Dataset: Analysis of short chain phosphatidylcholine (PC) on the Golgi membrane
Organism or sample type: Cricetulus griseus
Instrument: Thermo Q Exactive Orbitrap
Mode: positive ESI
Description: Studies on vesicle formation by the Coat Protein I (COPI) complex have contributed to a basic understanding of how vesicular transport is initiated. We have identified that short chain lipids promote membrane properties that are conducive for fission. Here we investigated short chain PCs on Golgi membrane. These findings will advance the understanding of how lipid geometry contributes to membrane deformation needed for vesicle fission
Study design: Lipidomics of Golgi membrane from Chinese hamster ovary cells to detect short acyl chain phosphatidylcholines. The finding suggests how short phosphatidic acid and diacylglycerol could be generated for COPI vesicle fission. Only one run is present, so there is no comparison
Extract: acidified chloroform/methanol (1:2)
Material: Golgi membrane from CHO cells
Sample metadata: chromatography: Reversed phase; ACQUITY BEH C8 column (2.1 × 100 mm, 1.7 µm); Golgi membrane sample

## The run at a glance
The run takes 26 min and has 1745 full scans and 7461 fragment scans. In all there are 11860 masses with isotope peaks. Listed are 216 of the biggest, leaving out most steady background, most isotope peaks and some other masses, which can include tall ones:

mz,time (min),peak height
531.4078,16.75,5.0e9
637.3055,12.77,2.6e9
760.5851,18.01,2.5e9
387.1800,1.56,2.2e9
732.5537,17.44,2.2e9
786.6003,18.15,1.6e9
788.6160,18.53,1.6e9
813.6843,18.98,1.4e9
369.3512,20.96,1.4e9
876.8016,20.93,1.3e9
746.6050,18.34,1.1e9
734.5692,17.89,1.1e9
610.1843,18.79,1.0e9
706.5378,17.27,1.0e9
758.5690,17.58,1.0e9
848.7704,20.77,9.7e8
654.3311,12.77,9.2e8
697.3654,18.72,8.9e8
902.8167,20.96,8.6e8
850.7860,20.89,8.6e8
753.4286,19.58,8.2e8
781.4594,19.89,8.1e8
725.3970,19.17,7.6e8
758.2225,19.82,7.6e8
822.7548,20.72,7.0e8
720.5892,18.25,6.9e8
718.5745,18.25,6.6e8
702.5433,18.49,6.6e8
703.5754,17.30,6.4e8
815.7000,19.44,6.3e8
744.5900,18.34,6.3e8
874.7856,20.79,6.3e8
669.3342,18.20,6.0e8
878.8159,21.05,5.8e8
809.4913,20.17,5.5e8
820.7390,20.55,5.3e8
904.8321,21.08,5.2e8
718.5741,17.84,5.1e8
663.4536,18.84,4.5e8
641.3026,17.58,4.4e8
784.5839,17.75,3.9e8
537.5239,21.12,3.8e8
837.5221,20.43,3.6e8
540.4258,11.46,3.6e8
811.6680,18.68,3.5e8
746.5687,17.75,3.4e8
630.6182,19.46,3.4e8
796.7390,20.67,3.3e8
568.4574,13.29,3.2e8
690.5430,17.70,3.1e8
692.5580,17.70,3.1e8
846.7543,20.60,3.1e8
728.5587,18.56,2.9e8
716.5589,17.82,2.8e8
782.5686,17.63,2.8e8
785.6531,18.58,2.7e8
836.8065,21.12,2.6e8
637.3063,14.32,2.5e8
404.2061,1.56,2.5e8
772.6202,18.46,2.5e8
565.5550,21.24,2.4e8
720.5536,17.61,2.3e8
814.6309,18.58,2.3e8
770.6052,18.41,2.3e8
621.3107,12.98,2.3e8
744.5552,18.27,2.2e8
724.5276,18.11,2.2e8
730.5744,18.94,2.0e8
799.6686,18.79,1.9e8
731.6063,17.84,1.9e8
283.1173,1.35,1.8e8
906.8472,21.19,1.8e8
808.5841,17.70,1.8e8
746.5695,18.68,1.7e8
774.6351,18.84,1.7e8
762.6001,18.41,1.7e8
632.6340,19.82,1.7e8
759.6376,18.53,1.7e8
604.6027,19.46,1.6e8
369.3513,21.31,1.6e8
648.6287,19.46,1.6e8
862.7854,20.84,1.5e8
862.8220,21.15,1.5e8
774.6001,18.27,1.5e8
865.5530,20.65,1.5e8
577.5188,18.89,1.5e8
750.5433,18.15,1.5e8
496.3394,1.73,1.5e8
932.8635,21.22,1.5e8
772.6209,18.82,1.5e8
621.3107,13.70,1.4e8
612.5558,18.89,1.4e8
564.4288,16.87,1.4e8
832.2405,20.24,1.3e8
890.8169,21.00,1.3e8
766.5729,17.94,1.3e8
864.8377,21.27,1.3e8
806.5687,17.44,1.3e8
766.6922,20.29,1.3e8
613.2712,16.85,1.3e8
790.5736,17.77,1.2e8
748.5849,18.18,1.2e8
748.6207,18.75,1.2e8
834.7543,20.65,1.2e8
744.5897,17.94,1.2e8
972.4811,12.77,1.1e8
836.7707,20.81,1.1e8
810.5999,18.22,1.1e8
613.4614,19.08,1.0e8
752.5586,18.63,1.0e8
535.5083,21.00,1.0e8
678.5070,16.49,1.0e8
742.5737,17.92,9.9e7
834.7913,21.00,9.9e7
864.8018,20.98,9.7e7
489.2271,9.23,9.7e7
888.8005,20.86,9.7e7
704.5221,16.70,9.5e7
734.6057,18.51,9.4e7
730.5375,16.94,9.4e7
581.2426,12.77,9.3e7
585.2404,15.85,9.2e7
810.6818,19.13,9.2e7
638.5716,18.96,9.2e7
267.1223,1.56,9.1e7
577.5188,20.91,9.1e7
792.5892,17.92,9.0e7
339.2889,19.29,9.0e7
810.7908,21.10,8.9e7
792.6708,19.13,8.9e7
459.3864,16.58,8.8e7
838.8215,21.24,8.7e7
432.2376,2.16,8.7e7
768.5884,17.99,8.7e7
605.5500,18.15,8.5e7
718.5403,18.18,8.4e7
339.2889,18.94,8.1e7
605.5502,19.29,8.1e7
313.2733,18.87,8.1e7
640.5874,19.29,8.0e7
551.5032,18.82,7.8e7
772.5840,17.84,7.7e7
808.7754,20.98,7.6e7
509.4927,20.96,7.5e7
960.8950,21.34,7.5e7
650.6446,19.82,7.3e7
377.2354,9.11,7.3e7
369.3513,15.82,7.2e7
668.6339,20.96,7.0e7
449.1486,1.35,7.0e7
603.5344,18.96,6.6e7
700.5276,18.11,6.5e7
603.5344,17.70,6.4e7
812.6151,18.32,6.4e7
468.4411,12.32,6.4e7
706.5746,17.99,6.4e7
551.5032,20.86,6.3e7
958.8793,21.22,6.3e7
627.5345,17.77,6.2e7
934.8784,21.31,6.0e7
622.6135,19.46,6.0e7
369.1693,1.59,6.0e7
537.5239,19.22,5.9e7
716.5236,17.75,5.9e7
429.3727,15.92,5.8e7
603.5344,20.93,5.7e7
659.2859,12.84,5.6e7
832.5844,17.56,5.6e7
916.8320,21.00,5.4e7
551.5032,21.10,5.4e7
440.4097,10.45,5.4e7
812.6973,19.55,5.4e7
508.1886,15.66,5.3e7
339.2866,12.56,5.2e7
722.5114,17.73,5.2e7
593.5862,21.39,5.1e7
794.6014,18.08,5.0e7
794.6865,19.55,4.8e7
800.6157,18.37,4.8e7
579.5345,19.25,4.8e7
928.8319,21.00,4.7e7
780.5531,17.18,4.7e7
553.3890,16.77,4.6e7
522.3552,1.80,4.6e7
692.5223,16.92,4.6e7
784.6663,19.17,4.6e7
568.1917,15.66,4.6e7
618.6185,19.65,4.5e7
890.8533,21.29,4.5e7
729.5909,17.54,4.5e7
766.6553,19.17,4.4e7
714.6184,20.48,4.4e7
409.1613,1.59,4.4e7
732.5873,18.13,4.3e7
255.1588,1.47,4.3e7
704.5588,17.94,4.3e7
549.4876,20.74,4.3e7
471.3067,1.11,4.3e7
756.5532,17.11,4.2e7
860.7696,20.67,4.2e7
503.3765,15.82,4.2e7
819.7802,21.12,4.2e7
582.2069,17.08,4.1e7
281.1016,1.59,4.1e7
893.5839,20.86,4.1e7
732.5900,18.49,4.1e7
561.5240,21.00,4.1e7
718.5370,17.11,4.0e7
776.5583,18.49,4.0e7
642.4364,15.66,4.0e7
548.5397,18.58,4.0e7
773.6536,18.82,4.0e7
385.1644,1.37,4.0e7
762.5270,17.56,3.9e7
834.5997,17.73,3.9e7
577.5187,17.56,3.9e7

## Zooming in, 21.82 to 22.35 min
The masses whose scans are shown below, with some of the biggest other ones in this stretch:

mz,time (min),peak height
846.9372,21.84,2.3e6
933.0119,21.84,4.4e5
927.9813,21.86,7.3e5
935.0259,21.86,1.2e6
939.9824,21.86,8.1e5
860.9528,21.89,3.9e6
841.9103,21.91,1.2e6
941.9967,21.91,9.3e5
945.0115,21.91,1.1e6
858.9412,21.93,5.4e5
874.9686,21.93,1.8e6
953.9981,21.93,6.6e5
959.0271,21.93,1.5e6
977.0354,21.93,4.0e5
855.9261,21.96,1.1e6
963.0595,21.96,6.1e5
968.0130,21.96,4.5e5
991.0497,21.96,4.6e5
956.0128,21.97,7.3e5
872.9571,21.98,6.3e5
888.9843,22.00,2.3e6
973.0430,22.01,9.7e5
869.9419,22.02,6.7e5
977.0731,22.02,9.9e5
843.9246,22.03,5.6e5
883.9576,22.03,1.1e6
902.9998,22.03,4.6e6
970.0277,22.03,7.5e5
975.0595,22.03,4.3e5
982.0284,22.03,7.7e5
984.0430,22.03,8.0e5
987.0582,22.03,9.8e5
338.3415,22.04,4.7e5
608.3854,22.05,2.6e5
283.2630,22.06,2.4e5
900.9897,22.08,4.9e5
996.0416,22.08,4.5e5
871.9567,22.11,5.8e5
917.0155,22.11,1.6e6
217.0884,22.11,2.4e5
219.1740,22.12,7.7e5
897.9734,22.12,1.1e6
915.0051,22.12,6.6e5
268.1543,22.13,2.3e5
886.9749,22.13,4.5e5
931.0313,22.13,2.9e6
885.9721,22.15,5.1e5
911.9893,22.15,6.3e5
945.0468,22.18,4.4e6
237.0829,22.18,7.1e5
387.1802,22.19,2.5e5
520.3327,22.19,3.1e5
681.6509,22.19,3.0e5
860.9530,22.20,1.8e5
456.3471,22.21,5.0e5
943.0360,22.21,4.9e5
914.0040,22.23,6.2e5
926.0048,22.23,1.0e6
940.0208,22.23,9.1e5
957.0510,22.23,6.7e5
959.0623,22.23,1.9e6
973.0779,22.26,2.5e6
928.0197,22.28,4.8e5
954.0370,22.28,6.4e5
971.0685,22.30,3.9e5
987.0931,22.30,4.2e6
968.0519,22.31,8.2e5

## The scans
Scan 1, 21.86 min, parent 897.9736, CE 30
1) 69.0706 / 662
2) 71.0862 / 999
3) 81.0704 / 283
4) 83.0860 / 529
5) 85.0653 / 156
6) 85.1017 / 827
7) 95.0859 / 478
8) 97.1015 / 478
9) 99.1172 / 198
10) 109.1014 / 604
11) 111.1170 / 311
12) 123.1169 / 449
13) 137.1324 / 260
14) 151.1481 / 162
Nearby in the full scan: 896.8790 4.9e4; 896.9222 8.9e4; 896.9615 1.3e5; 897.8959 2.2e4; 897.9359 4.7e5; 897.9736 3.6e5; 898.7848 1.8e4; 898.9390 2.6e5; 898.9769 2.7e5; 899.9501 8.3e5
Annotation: Fragments with one fitting formula: 151.1481 C11H19+, 137.1324 C10H17+, 111.1170 C8H15+, 109.1014 C8H13+, 99.1172 C7H15+, 97.1015 C7H13+, 95.0859 C7H11+, 85.1017 C6H13+, 85.0653 C5H9O+, 83.0860 C6H11+, 81.0704 C6H9+, 71.0862 C5H11+, 69.0706 C5H9+. The spectrum may be mixed.

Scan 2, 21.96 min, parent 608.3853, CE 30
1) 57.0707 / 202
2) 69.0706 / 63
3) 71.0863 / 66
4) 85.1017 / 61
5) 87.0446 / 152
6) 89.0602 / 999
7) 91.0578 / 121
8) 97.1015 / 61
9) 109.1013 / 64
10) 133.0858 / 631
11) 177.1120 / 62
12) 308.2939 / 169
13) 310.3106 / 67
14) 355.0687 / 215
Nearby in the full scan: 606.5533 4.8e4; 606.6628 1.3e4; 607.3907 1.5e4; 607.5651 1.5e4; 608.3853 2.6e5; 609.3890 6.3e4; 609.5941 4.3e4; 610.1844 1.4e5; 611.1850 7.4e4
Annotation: [M+NH4]+ of C26H54O14, probably HO-PEG13-OH, OCCOCCOCCOCCOCCOCCOCCOCCOCCOCCOCCOCCOCCO.
Peaks: 57.0707 C4H9+ | 69.0706 C5H9+ | 71.0863 C5H11+ | 85.1017 C6H13+ | 87.0446 C4H7O2+ | 89.0602 C4H9O2+ | 97.1015 C7H13+ | 109.1013 C8H13+ | 133.0858 C6H13O3+ | 177.1120 C8H17O4+ | 310.3106 C20H40NO+
Chance of each structure for C26H54O14 [M+NH4]+: 83% HO-PEG13-OH, OCCOCCOCCOCCOCCOCCOCCOCCOCCOCCOCCOCCOCCO | 17% none of these

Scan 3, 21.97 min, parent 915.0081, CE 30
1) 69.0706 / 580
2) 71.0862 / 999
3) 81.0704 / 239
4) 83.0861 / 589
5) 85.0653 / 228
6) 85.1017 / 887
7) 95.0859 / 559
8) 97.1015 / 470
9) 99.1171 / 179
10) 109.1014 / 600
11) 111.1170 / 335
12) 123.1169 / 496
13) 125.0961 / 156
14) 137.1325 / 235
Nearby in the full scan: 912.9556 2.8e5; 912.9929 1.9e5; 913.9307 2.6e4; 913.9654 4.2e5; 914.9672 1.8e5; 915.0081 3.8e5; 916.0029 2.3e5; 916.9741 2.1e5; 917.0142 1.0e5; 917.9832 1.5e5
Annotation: Fragments with one fitting formula: 137.1325 C10H17+, 125.0961 C8H13O+, 111.1170 C8H15+, 109.1014 C8H13+, 99.1171 C7H15+, 97.1015 C7H13+, 95.0859 C7H11+, 85.1017 C6H13+, 85.0653 C5H9O+, 83.0861 C6H11+, 81.0704 C6H9+, 71.0862 C5H11+, 69.0706 C5H9+.

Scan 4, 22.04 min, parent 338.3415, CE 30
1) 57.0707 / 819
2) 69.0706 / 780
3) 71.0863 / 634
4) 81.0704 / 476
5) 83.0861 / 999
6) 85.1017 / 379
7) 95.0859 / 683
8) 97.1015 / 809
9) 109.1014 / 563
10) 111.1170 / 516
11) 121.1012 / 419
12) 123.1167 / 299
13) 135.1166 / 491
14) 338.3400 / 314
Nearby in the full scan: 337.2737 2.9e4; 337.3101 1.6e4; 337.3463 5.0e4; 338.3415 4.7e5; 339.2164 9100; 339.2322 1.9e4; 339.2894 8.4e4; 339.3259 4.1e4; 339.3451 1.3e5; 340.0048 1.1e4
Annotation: Ion C22H44NO+, likely [M+H]+ of C22H43NO; structure open.
Peaks: 57.0707 C4H9+ | 69.0706 C5H9+ | 71.0863 C5H11+ | 81.0704 C6H9+ | 83.0861 C6H11+ | 85.1017 C6H13+ | 95.0859 C7H11+ | 97.1015 C7H13+ | 109.1014 C8H13+ | 111.1170 C8H15+ | 121.1012 C9H13+ | 135.1166 C10H15+ | 338.3400 C22H44NO+ precursor

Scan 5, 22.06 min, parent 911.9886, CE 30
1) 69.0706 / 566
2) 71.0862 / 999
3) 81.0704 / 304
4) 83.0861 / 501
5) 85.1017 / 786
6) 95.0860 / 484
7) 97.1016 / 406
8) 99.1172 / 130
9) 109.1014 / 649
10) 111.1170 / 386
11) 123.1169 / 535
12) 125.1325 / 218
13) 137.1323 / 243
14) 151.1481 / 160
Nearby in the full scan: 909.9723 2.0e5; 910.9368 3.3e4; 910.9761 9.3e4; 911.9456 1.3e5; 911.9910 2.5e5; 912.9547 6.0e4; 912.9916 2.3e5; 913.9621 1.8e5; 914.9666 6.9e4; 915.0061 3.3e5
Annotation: Fragments with one fitting formula: 151.1481 C11H19+, 137.1323 C10H17+, 125.1325 C9H17+, 111.1170 C8H15+, 109.1014 C8H13+, 99.1172 C7H15+, 97.1016 C7H13+, 95.0860 C7H11+, 85.1017 C6H13+, 83.0861 C6H11+, 81.0704 C6H9+, 71.0862 C5H11+, 69.0706 C5H9+.

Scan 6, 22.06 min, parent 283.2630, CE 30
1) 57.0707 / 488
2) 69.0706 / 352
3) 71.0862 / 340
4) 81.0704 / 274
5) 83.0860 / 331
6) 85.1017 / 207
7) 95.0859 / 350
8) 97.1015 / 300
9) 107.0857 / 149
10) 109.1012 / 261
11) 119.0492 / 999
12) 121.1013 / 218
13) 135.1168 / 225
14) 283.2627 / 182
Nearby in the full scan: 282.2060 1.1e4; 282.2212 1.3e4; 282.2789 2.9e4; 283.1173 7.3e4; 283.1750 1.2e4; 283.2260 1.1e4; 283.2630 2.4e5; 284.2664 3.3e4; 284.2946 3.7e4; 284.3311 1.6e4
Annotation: Ion C18H35O2+, likely [M+H]+ of C18H34O2; structure open.
Peaks: 57.0707 C4H9+ | 69.0706 C5H9+ | 71.0862 C5H11+ | 81.0704 C6H9+ | 83.0860 C6H11+ | 85.1017 C6H13+ (C12H22O2 lost) | 95.0859 C7H11+ (C11H24O2 lost) | 97.1015 C7H13+ (C11H22O2 lost) | 107.0857 C8H11+ | 109.1012 C8H13+ (C10H22O2 lost) | 121.1013 C9H13+ | 135.1168 C10H15+ | 283.2627 C18H35O2+ precursor

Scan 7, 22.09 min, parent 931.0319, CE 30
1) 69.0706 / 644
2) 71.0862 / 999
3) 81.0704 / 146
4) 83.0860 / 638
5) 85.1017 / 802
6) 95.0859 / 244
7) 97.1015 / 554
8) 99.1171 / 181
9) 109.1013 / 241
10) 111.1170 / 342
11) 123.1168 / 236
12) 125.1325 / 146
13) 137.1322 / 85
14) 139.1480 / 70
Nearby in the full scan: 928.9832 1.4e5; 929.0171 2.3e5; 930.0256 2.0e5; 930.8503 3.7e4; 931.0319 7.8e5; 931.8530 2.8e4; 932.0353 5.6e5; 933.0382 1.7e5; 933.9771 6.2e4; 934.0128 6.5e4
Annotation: Fragments with one fitting formula: 139.1480 C10H19+, 137.1322 C10H17+, 125.1325 C9H17+, 111.1170 C8H15+, 109.1013 C8H13+, 99.1171 C7H15+, 97.1015 C7H13+, 95.0859 C7H11+, 85.1017 C6H13+, 83.0860 C6H11+, 81.0704 C6H9+, 71.0862 C5H11+, 69.0706 C5H9+.

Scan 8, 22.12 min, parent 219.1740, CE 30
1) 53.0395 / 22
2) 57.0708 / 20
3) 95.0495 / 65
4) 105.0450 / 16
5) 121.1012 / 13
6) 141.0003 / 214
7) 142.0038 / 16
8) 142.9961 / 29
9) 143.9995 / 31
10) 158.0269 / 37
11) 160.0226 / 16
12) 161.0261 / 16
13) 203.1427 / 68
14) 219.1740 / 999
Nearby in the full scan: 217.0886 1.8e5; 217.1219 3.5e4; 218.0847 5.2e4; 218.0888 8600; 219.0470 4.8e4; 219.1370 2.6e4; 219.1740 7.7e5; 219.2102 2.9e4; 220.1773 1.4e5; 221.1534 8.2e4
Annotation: Ion formula probably C15H23O+.

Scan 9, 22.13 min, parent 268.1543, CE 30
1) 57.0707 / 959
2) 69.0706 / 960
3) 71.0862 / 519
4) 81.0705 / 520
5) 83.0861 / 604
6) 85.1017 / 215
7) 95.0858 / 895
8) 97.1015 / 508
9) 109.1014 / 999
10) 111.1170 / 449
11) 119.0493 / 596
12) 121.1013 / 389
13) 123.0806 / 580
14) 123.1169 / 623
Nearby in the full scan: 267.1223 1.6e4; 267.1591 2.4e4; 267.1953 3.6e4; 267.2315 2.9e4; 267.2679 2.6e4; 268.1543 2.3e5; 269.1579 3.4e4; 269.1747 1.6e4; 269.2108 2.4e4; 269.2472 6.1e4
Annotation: Ion C14H22NO4+, likely [M+NH4]+ of C14H18O4; structure open.
Peaks: 57.0707 C4H9+ | 69.0706 C5H9+ (C9H13NO4 lost) | 71.0862 C5H11+ (C9H11NO4 lost) | 81.0705 C6H9+ (C8H13NO4 lost) | 83.0861 C6H11+ (C8H11NO4 lost) | 85.1017 C6H13+ (C8H9NO4 lost) | 95.0858 C7H11+ (C7H11NO4 lost) | 97.1015 C7H13+ (C7H9NO4 lost) | 109.1014 C8H13+ (C6H9NO4 lost) | 111.1170 C8H15+ (C6H7NO4 lost) | 119.0493 C8H7O+ (C6H15NO3 lost) | 121.1013 C9H13+ (C5H9NO4 lost) | 123.0806 C8H11O+ (C6H11NO3 lost)

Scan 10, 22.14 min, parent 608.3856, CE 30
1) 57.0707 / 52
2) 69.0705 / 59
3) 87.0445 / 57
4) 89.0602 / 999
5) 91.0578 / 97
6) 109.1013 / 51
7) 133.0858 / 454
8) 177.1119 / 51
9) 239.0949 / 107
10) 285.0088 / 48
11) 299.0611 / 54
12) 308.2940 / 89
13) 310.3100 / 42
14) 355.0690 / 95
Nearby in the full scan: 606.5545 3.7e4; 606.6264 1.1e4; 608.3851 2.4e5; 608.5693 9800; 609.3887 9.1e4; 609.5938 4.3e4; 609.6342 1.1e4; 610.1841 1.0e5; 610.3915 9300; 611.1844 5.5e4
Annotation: C26H54O14, seen as [M+NH4]+; assigned to HO-PEG13-OH, OCCOCCOCCOCCOCCOCCOCCOCCOCCOCCOCCOCCOCCO.
Peaks: 57.0707 C4H9+ | 69.0705 C5H9+ | 87.0445 C4H7O2+ | 89.0602 C4H9O2+ | 109.1013 C8H13+ | 133.0858 C6H13O3+ | 177.1119 C8H17O4+ | 239.0949 C15H13NO2+• | 299.0611 C9H15O11+ | 310.3100 C20H40NO+
Chance of each structure for C26H54O14 [M+NH4]+: 91% HO-PEG13-OH, OCCOCCOCCOCCOCCOCCOCCOCCOCCOCCOCCOCCOCCO | 9% none of these

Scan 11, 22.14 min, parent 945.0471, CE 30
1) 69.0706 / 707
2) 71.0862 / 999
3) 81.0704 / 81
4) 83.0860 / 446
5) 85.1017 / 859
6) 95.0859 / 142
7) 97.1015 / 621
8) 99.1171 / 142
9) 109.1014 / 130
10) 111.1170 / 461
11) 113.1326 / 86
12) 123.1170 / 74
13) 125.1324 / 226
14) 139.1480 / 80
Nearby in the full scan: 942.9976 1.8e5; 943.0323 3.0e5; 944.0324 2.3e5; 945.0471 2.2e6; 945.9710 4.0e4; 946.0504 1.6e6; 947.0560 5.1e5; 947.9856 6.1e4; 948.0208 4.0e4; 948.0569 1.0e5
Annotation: Fragments with one fitting formula: 139.1480 C10H19+, 125.1324 C9H17+, 113.1326 C8H17+, 111.1170 C8H15+, 109.1014 C8H13+, 99.1171 C7H15+, 97.1015 C7H13+, 95.0859 C7H11+, 85.1017 C6H13+, 83.0860 C6H11+, 81.0704 C6H9+, 71.0862 C5H11+, 69.0706 C5H9+.

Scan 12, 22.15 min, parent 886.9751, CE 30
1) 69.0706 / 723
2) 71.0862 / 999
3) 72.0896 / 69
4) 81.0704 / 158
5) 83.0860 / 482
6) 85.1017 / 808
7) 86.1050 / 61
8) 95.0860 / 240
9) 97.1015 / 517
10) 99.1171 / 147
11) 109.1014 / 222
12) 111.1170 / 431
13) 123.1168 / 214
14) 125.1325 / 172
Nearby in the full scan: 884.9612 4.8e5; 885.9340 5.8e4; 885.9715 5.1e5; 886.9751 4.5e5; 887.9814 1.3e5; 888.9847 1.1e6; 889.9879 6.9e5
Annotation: Fragments with one fitting formula: 125.1325 C9H17+, 111.1170 C8H15+, 109.1014 C8H13+, 99.1171 C7H15+, 97.1015 C7H13+, 95.0860 C7H11+, 85.1017 C6H13+, 83.0860 C6H11+, 81.0704 C6H9+, 71.0862 C5H11+, 69.0706 C5H9+.

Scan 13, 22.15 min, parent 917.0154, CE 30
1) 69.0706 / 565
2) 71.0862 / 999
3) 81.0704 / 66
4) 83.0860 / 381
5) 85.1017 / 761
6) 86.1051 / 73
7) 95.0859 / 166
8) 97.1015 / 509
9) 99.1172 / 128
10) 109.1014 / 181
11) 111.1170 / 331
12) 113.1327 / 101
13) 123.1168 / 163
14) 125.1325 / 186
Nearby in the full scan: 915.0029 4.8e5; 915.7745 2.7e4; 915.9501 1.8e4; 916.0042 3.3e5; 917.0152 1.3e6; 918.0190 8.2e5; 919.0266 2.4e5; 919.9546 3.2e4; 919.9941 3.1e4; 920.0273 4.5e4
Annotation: Fragments with one fitting formula: 125.1325 C9H17+, 113.1327 C8H17+, 111.1170 C8H15+, 109.1014 C8H13+, 99.1172 C7H15+, 97.1015 C7H13+, 95.0859 C7H11+, 85.1017 C6H13+, 83.0860 C6H11+, 81.0704 C6H9+, 71.0862 C5H11+, 69.0706 C5H9+.

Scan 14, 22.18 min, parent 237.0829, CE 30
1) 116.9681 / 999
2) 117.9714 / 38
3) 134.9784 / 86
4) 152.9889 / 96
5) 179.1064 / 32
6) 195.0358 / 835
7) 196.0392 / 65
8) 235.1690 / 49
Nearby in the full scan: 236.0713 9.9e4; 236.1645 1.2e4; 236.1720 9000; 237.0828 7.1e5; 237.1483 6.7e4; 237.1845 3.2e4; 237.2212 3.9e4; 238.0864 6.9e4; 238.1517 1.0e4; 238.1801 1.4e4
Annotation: Reads as inorganic or metal-containing ion. A better scan would help confirm this.

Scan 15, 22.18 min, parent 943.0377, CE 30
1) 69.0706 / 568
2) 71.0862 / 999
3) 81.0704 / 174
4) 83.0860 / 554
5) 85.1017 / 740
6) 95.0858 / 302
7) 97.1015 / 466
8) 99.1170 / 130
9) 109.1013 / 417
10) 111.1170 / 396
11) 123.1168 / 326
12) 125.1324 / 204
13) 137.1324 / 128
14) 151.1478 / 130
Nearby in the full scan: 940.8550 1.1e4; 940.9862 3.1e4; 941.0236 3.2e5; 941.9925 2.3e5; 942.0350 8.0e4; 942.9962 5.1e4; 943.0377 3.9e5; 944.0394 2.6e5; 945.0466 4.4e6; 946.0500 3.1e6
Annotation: Fragments with one fitting formula: 137.1324 C10H17+, 125.1324 C9H17+, 111.1170 C8H15+, 109.1013 C8H13+, 99.1170 C7H15+, 97.1015 C7H13+, 95.0858 C7H11+, 85.1017 C6H13+, 83.0860 C6H11+, 81.0704 C6H9+, 71.0862 C5H11+, 69.0706 C5H9+.

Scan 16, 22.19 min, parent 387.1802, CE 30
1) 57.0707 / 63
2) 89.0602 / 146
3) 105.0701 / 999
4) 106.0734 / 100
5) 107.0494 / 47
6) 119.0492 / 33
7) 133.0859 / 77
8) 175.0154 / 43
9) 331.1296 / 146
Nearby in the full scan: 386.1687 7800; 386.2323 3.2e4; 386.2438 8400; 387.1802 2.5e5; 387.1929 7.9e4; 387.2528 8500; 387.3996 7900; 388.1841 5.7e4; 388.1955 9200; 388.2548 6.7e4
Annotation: Ion C22H27O6+, likely [M+H]+ of C22H26O6; structure open.
Peaks: 57.0707 C4H9+ | 105.0701 C8H9+ | 107.0494 C7H7O+
Chance of each structure for C22H26O6 [M+H]+: 45% Cc1ccc(C2OC3COC(c4ccc(C)cc4)OC3C(C(O)CO)O2)cc1 | 6% CC1(c2ccccc2)OC2COC(C)(c3ccccc3)OC2C(C(O)CO)O1 | 6% Cc1ccc(COC2OC3COC(c4ccc(C)cc4)OC3C(O)C2O)cc1 | 5% Cc1ccc(C2OCC(C3OC(c4ccc(C)cc4)OC3C(O)CO)O2)cc1 | 4% Tofogliflozin, CCc1ccc(Cc2ccc3c(c2)C2(OC3)OC(CO)C(O)C(O)C2O)cc1 | 34% none of these

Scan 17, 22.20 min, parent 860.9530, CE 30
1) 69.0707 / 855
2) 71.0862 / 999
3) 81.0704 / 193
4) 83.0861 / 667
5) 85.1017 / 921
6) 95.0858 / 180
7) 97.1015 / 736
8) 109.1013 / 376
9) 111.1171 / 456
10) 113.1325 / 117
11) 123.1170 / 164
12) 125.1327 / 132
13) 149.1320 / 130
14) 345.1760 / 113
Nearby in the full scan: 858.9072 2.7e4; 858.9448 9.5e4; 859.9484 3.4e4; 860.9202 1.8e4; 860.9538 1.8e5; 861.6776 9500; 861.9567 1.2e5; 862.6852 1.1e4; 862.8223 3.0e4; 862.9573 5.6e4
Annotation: Fragments with one fitting formula: 125.1327 C9H17+, 113.1325 C8H17+, 111.1171 C8H15+, 109.1013 C8H13+, 97.1015 C7H13+, 95.0858 C7H11+, 85.1017 C6H13+, 83.0861 C6H11+, 81.0704 C6H9+, 71.0862 C5H11+.

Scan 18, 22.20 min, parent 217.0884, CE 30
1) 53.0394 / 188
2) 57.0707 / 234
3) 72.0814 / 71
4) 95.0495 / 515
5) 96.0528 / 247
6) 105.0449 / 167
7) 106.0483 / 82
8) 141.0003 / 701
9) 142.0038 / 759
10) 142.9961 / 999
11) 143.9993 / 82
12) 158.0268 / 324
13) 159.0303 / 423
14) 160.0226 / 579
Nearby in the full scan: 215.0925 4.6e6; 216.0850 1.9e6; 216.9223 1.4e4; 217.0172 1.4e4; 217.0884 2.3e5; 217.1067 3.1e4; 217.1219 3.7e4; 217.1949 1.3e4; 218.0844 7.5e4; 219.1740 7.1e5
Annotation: Fragments with one fitting formula: 95.0495 C6H7O+.

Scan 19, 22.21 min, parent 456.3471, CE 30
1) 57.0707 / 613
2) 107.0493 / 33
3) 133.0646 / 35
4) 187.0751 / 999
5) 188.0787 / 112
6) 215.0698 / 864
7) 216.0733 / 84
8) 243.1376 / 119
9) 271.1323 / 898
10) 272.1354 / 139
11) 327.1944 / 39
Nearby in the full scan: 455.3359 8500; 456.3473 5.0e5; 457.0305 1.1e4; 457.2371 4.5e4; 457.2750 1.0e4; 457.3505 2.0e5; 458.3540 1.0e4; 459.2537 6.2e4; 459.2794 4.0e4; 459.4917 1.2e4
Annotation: Ion formula probably C29H46NO3+.
Peaks: 57.0707 C4H9+ | 187.0751 C12H11O2+ | 215.0698 C13H11O3+ | 243.1376 C16H19O2+

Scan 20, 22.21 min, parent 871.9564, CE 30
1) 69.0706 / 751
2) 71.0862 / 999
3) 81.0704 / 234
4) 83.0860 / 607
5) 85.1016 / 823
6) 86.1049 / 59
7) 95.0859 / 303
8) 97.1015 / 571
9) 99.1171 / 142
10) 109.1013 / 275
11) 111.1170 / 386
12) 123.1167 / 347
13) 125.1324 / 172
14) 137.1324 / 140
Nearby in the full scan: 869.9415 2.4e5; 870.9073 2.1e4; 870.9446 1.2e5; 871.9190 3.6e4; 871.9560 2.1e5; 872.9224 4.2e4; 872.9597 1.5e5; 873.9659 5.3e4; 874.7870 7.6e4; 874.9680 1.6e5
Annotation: Fragments with one fitting formula: 137.1324 C10H17+, 125.1324 C9H17+, 111.1170 C8H15+, 109.1013 C8H13+, 99.1171 C7H15+, 97.1015 C7H13+, 95.0859 C7H11+, 85.1016 C6H13+, 83.0860 C6H11+, 81.0704 C6H9+, 71.0862 C5H11+, 69.0706 C5H9+.

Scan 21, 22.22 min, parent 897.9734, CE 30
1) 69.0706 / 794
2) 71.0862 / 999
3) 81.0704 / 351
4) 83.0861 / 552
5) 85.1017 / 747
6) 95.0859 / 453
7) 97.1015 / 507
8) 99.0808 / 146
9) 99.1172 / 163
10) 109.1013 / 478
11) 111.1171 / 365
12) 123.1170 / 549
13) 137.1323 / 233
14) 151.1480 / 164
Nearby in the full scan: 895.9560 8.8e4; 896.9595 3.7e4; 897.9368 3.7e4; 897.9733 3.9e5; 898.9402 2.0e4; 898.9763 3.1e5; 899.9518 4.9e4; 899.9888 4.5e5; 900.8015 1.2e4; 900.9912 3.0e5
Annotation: Fragments with one fitting formula: 151.1480 C11H19+, 137.1323 C10H17+, 111.1171 C8H15+, 109.1013 C8H13+, 99.1172 C7H15+, 99.0808 C6H11O+, 97.1015 C7H13+, 95.0859 C7H11+, 85.1017 C6H13+, 83.0861 C6H11+, 81.0704 C6H9+, 71.0862 C5H11+, 69.0706 C5H9+.

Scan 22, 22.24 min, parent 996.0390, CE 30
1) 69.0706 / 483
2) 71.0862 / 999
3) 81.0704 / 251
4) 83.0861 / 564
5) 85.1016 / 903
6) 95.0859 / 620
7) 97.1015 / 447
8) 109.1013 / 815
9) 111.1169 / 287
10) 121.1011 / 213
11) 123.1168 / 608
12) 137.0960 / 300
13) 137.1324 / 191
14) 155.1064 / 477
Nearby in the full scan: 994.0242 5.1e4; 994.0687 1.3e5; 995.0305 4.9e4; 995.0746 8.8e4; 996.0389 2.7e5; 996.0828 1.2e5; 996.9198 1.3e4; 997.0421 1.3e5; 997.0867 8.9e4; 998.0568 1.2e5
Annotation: Fragments with one fitting formula: 137.1324 C10H17+, 137.0960 C9H13O+, 121.1011 C9H13+, 111.1169 C8H15+, 109.1013 C8H13+, 97.1015 C7H13+, 95.0859 C7H11+, 85.1016 C6H13+, 83.0861 C6H11+, 81.0704 C6H9+, 71.0862 C5H11+, 69.0706 C5H9+.

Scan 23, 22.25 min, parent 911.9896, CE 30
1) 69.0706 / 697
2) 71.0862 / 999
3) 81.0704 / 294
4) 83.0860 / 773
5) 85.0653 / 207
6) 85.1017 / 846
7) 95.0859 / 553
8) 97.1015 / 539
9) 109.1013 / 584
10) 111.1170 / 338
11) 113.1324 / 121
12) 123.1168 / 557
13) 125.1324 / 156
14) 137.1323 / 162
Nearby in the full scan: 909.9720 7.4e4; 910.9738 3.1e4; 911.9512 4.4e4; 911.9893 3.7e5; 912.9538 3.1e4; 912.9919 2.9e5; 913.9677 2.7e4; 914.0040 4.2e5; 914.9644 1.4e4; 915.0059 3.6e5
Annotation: Fragments with one fitting formula: 137.1323 C10H17+, 125.1324 C9H17+, 113.1324 C8H17+, 111.1170 C8H15+, 109.1013 C8H13+, 97.1015 C7H13+, 95.0859 C7H11+, 85.1017 C6H13+, 85.0653 C5H9O+, 83.0860 C6H11+, 81.0704 C6H9+, 71.0862 C5H11+, 69.0706 C5H9+.

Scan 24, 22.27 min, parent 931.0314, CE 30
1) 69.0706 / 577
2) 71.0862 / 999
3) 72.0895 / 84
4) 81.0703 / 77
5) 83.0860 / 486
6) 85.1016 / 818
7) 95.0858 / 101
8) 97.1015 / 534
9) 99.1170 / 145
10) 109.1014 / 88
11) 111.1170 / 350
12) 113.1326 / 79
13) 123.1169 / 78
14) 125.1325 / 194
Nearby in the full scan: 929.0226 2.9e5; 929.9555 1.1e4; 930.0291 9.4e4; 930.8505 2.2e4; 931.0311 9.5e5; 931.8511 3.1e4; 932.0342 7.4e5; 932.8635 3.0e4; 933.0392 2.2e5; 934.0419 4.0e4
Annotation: Fragments with one fitting formula: 125.1325 C9H17+, 113.1326 C8H17+, 111.1170 C8H15+, 109.1014 C8H13+, 99.1170 C7H15+, 97.1015 C7H13+, 95.0858 C7H11+, 85.1016 C6H13+, 83.0860 C6H11+, 81.0703 C6H9+, 71.0862 C5H11+, 69.0706 C5H9+.

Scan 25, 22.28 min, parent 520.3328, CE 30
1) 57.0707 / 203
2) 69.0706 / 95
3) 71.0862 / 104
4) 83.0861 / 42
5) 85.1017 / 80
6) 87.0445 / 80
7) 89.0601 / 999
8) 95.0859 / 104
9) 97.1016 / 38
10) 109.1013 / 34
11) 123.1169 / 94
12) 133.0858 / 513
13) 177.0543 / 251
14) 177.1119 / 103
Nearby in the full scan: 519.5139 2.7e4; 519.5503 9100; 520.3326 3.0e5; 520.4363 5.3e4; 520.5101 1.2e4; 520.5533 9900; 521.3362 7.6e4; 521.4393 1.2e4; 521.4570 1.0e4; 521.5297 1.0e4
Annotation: Tentatively undecaethylene glycol, OCCOCCOCCOCCOCCOCCOCCOCCOCCOCCOCCO (C22H46O12, [M+NH4]+).
Peaks: 57.0707 C4H9+ | 69.0706 C5H9+ | 71.0862 C5H11+ | 83.0861 C6H11+ | 85.1017 C6H13+ | 87.0445 C4H7O2+ | 89.0601 C4H9O2+ | 95.0859 C7H11+ | 133.0858 C6H13O3+ | 177.0543 C10H9O3+ | 177.1119 C8H17O4+
Chance of each structure for C22H46O12 [M+NH4]+: 64% undecaethylene glycol, OCCOCCOCCOCCOCCOCCOCCOCCOCCOCCOCCO | 36% none of these

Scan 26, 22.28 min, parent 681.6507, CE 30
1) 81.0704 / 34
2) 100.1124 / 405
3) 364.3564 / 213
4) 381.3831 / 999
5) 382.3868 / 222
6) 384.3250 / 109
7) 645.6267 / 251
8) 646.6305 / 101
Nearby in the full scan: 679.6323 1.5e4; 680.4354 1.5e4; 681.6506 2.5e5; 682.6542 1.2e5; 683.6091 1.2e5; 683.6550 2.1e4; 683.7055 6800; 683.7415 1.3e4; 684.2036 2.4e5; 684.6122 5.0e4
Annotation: Ion formula C42H85N2O4+; adduct and structure open.

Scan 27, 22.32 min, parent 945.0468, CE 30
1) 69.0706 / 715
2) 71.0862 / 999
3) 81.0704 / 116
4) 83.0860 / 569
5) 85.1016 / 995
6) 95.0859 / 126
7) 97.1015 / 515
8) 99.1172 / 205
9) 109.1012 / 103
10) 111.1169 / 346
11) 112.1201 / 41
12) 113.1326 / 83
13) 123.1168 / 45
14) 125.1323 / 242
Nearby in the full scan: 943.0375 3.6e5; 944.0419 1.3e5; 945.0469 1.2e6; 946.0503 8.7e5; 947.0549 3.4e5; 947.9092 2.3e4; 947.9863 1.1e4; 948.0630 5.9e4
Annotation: Fragments with one fitting formula: 125.1323 C9H17+, 113.1326 C8H17+, 111.1169 C8H15+, 109.1012 C8H13+, 99.1172 C7H15+, 97.1015 C7H13+, 95.0859 C7H11+, 85.1016 C6H13+, 83.0860 C6H11+, 81.0704 C6H9+, 71.0862 C5H11+, 69.0706 C5H9+.

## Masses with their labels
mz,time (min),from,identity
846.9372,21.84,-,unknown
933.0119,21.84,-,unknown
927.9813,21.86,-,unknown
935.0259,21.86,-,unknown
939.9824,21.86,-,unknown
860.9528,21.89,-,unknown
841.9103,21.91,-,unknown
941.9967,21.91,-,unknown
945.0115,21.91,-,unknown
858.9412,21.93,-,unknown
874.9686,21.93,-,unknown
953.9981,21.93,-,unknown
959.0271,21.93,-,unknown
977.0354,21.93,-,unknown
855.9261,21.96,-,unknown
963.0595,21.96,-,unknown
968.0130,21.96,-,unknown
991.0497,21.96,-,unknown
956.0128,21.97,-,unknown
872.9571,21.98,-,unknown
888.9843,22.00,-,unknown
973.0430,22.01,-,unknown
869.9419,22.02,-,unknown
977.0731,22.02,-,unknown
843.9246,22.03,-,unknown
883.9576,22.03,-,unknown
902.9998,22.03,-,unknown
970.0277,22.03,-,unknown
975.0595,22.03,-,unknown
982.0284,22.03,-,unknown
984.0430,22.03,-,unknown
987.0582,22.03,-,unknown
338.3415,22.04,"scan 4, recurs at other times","probably C22H43NO [M+H]+ (perhaps background, or a peak's tail)"
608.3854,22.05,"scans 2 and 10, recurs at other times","likely HO-PEG13-OH, C26H54O14 [M+NH4]+, usually a lab contaminant (perhaps background, or a peak's tail)"
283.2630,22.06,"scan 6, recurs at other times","probably C18H34O2 [M+H]+ (perhaps background, or a peak's tail)"
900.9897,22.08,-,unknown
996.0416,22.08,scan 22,unknown
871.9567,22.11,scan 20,unknown
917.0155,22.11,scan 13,unknown
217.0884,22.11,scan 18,unknown
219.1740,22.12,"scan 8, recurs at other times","tentatively C15H23O+ (perhaps background, or a peak's tail)"
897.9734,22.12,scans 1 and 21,unknown
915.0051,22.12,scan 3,unknown
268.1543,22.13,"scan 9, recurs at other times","probably C14H18O4 [M+NH4]+ (perhaps background, or a peak's tail)"
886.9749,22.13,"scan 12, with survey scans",probably an isotope peak of 885.9721
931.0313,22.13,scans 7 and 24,unknown
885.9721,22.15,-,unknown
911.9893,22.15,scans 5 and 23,unknown
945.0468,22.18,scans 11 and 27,unknown
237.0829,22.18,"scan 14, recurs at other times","probably an inorganic or metal-containing ion (perhaps background, or a peak's tail)"
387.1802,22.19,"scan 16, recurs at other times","probably C22H26O6 [M+H]+ (perhaps background, or a peak's tail)"
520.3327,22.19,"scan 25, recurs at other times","tentatively undecaethylene glycol, C22H46O12 [M+NH4]+, usually a lab contaminant (perhaps background, or a peak's tail)"
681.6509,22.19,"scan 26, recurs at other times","probably C42H85N2O4+ (perhaps background, or a peak's tail)"
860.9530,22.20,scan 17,unknown
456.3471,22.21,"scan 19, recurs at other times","tentatively C29H46NO3+ (perhaps background, or a peak's tail)"
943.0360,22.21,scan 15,unknown
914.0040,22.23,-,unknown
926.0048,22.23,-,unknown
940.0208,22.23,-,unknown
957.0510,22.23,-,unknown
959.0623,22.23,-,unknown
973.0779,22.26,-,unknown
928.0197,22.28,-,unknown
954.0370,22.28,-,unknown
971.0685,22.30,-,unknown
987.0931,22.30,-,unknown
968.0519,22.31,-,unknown